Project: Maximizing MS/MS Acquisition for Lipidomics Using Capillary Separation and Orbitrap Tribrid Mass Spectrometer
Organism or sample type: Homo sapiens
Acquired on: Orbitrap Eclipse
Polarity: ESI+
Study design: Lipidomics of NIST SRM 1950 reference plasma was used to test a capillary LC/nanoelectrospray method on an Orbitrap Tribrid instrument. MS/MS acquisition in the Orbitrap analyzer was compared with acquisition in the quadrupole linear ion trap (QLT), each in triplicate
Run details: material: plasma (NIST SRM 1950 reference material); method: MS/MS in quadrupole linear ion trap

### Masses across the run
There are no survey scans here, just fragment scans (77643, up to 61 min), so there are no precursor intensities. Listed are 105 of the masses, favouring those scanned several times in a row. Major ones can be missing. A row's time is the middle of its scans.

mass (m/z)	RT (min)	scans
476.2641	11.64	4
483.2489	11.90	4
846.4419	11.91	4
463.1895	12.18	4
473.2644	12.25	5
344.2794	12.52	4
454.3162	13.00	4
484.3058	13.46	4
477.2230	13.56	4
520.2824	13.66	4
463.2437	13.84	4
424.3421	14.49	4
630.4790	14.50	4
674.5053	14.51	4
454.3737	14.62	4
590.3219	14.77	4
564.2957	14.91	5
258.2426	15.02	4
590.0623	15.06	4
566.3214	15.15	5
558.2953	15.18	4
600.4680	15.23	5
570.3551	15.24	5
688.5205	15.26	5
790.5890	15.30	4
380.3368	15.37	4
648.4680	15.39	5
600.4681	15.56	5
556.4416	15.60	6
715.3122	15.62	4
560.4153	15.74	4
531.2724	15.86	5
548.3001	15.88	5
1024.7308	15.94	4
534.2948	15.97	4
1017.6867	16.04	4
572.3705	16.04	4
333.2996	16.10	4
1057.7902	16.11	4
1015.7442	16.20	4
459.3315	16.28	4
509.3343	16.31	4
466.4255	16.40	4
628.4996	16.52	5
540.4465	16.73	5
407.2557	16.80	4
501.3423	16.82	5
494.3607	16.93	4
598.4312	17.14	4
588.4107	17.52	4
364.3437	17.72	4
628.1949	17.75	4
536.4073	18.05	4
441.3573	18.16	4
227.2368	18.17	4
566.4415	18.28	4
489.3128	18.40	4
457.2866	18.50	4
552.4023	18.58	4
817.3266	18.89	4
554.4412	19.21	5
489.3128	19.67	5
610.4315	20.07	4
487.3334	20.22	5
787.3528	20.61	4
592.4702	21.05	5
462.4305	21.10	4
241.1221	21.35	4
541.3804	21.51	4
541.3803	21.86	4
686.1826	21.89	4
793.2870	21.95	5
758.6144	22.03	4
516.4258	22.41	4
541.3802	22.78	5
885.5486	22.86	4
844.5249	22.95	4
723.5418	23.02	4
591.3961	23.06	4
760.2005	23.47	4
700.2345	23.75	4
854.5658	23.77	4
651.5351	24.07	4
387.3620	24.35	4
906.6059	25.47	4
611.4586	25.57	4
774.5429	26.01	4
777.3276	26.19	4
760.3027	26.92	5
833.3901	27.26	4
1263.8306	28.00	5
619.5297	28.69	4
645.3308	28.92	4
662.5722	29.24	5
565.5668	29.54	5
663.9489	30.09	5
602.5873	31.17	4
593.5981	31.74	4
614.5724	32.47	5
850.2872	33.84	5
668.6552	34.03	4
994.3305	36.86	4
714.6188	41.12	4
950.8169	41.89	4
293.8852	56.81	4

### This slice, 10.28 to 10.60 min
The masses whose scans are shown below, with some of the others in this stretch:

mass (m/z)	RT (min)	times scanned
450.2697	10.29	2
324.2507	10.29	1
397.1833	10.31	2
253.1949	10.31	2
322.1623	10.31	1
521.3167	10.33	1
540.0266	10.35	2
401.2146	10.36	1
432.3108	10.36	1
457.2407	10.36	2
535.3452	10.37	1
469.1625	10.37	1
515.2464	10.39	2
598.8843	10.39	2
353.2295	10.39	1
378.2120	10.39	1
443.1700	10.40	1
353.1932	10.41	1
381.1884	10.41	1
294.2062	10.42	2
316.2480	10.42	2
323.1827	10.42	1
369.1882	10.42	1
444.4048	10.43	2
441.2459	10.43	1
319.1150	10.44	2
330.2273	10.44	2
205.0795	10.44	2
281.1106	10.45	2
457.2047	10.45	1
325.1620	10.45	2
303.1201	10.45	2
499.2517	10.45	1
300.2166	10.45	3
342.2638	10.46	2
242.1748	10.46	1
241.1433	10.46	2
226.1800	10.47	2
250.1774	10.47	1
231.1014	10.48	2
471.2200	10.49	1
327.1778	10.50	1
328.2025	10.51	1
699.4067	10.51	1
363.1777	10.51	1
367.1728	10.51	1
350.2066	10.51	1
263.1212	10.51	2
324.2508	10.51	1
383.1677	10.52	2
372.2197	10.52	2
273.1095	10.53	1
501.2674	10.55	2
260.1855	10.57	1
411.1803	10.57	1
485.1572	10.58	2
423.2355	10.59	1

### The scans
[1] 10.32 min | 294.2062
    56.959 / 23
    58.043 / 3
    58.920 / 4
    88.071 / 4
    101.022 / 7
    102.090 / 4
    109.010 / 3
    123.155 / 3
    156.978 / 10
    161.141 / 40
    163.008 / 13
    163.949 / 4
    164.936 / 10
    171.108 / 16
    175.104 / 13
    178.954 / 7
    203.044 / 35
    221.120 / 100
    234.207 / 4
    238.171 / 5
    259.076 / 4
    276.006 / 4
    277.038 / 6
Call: Likely formula C17H27NO3 ([M+H]+, ion C17H28NO3+). Much of the strong signal is not assigned to this ion.

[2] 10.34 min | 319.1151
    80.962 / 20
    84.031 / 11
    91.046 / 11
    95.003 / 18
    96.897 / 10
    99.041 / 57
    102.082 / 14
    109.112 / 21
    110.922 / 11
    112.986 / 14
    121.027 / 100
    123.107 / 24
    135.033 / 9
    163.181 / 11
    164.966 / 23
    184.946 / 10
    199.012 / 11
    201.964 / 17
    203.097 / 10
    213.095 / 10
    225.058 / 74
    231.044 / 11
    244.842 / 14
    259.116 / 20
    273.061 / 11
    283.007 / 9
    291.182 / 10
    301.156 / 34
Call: Tentative composition C15H20NaO6+.

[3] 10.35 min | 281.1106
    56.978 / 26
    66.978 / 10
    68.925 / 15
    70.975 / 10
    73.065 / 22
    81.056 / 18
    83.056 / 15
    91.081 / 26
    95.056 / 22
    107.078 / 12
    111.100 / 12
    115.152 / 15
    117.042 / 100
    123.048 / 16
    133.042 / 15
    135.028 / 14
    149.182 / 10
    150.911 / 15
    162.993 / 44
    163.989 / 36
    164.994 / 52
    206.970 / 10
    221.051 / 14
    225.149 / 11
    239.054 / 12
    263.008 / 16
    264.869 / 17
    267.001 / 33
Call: Tentative composition C17H17N2S+. This ion alone may not settle the call.

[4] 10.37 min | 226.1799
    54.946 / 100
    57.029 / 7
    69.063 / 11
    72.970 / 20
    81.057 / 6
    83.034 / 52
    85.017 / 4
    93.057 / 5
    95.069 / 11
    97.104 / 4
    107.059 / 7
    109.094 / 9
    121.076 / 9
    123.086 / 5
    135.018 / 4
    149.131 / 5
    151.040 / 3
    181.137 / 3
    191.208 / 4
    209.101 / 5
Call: Tentative composition C13H24NO2+. A better scan would help confirm this. Much of the strong signal is not assigned to this ion.

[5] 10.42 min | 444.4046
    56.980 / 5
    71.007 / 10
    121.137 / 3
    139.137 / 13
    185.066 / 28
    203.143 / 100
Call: Tentative composition C26H54NO4+. This ion alone may not settle the call.
Peaks:
- 203.143 C14H19O+

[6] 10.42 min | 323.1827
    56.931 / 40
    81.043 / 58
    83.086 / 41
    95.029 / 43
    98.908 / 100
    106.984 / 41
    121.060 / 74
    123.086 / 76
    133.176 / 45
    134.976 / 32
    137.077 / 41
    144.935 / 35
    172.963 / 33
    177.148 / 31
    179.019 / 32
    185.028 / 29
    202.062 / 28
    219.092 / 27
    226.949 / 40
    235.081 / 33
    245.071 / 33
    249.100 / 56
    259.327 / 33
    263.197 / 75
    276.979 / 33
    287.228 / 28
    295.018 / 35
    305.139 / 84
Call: Not annotated.

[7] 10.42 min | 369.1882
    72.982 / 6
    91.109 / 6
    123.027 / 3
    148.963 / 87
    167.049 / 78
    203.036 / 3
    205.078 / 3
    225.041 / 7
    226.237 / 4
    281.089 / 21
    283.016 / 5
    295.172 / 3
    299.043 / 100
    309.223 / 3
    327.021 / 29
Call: Likely siloxane background ion. A better scan would help confirm this.

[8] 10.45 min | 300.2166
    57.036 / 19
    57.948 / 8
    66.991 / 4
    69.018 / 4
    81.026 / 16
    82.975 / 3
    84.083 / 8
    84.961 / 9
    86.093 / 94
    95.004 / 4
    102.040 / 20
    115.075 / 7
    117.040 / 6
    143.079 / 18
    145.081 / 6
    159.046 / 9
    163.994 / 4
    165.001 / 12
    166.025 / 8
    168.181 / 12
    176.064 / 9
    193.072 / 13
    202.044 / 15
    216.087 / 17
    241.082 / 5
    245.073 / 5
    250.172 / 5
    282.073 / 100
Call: Tentative composition C16H30NO4+. A better scan would help confirm this. Much of the strong signal is not assigned to this ion.

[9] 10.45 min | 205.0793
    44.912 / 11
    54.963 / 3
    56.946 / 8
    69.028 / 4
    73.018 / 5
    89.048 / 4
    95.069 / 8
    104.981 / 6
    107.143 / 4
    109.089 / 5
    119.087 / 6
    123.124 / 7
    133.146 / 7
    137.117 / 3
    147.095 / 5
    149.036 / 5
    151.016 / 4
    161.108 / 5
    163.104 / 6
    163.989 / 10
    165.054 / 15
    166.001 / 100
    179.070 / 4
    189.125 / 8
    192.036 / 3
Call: Tentative composition C11H13N2S+. A better scan would help confirm this. Much of the strong signal is not assigned to this ion.

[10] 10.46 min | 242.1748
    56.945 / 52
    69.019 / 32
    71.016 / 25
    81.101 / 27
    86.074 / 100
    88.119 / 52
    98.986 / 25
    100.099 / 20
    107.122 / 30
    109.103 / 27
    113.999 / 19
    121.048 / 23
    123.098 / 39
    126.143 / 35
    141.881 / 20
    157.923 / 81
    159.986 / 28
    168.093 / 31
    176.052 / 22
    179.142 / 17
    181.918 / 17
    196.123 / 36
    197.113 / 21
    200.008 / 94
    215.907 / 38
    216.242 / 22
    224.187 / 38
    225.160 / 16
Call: Unassigned.

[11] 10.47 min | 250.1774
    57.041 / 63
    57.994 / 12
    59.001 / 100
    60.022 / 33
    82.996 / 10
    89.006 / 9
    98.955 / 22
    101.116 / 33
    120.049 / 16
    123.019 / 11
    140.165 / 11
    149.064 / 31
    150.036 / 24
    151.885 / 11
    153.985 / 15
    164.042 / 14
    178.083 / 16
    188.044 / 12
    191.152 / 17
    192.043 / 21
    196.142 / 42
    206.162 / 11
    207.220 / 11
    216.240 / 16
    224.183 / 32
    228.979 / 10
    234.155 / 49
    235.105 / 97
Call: Tentative composition C13H25NNaO2+. This ion alone may not settle the call. Much of the strong signal is not assigned to this ion.

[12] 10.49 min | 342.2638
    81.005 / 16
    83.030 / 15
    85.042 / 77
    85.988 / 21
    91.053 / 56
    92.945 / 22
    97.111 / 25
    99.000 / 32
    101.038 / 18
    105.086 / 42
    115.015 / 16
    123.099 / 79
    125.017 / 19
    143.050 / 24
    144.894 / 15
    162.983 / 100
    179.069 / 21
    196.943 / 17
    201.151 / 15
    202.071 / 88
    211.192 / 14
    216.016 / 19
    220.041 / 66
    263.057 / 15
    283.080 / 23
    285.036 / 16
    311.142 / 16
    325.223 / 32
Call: Tentative composition C19H36NO4+. Much of the strong signal is not assigned to this ion.

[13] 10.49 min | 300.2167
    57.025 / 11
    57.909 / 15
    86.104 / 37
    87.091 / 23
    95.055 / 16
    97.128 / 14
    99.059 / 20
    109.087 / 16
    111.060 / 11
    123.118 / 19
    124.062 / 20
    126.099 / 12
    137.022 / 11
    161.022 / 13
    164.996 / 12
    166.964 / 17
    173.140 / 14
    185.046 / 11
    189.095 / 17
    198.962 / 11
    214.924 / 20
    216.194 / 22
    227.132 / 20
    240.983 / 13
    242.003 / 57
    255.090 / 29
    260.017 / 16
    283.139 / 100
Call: Tentative composition C16H30NO4+. Much of the strong signal is not assigned to this ion.

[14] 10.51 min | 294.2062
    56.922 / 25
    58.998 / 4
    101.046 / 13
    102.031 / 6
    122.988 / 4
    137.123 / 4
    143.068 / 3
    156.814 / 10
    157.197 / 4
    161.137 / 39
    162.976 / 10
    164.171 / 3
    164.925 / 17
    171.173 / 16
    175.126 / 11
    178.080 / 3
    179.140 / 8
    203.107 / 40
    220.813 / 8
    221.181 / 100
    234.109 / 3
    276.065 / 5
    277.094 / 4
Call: Tentative composition C17H28NO3+. Much of the strong signal is not assigned to this ion.

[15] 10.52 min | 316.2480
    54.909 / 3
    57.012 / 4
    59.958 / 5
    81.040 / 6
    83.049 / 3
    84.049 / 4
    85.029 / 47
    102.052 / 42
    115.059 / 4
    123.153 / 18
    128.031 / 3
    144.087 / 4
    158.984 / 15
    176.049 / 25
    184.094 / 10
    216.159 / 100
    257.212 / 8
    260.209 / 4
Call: Tentative composition C17H34NO4+.
Peaks:
- 85.029 C4H5O2+
- 216.159 C11H22NO3+

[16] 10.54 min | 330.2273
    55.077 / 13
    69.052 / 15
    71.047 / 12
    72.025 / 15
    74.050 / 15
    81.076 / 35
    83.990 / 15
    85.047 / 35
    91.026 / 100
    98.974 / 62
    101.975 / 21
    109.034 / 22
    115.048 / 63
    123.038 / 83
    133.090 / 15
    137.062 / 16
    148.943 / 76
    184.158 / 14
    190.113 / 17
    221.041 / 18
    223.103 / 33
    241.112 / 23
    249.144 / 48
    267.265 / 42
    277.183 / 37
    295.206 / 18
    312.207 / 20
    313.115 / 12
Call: Tentative composition C17H32NO5+. Much of the strong signal is not assigned to this ion.

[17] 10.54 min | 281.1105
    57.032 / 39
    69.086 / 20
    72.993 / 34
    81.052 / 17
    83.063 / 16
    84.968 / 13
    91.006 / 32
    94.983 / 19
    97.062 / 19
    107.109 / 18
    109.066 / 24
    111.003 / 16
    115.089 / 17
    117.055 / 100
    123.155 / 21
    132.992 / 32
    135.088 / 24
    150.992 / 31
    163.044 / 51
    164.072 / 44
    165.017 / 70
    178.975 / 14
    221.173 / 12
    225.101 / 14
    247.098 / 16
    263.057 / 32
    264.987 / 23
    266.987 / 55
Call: Unassigned.

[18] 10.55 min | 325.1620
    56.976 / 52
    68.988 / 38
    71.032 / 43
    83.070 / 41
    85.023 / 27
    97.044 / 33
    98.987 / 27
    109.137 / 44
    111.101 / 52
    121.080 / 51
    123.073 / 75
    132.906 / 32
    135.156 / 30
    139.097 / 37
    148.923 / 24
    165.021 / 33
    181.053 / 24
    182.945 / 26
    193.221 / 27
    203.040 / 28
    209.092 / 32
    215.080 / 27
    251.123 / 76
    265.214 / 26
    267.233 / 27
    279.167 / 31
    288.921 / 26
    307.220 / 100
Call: Unknown.

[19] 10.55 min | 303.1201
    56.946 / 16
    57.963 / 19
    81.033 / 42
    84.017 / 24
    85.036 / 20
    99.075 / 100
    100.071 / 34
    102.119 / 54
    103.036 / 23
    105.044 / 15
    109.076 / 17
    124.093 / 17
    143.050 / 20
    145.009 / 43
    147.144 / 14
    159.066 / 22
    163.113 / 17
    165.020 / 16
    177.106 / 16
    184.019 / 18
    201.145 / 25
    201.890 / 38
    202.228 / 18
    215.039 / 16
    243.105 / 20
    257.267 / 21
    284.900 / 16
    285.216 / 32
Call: Not annotated.

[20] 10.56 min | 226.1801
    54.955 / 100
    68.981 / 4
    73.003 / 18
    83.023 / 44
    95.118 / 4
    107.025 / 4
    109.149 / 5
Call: The ion is C13H24NO2+. A better scan would help confirm this. Much of the strong signal is not assigned to this ion.

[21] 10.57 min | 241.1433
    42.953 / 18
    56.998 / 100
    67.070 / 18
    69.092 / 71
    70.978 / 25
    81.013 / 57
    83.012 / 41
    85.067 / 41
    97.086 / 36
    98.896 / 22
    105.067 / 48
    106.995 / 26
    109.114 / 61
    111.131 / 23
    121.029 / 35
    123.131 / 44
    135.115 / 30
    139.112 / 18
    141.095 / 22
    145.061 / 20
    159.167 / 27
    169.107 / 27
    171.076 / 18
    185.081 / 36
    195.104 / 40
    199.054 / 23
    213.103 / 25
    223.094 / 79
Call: Tentative composition C13H21O4+.

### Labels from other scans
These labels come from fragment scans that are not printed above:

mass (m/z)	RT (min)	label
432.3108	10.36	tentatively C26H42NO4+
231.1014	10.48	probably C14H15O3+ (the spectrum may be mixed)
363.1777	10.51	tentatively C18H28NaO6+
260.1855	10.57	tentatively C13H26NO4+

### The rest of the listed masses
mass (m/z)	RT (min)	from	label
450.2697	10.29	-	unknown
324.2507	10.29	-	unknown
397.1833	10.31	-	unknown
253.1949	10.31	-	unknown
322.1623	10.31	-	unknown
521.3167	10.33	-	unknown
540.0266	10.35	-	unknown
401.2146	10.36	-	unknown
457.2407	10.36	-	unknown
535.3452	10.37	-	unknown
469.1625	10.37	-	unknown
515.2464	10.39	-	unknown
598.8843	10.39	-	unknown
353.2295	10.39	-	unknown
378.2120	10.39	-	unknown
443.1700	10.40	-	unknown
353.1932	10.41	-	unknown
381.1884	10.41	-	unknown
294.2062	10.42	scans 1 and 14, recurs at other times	probably C17H27NO3 [M+H]+ (the spectrum may be mixed) (perhaps background, or a peak's tail)
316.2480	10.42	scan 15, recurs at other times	tentatively C17H34NO4+ (perhaps background, or a peak's tail)
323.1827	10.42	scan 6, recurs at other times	unknown (perhaps background, or a peak's tail)
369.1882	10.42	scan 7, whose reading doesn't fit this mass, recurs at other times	unknown (perhaps background, or a peak's tail)
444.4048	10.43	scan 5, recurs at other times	tentatively C26H54NO4+ (perhaps background, or a peak's tail)
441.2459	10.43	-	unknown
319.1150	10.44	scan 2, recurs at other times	tentatively C15H20NaO6+ (perhaps background, or a peak's tail)
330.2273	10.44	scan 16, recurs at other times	tentatively C17H32NO5+ (the spectrum may be mixed) (perhaps background, or a peak's tail)
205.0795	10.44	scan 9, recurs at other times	tentatively C11H13N2S+ (the spectrum may be mixed) (perhaps background, or a peak's tail)
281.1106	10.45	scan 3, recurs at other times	tentatively C17H17N2S+ (perhaps background, or a peak's tail)
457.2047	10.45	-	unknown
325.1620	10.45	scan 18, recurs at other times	unknown (perhaps background, or a peak's tail)
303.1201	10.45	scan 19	unknown
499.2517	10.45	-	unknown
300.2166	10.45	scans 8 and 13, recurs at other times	tentatively C16H30NO4+ (the spectrum may be mixed) (perhaps background, or a peak's tail)
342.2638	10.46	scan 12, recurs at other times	tentatively C19H36NO4+ (the spectrum may be mixed) (perhaps background, or a peak's tail)
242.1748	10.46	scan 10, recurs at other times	unknown (perhaps background, or a peak's tail)
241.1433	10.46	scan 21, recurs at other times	tentatively C13H21O4+ (perhaps background, or a peak's tail)
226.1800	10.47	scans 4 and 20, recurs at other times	tentatively C13H24NO2+ (the spectrum may be mixed) (perhaps background, or a peak's tail)
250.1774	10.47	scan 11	tentatively C13H25NNaO2+ (the spectrum may be mixed)
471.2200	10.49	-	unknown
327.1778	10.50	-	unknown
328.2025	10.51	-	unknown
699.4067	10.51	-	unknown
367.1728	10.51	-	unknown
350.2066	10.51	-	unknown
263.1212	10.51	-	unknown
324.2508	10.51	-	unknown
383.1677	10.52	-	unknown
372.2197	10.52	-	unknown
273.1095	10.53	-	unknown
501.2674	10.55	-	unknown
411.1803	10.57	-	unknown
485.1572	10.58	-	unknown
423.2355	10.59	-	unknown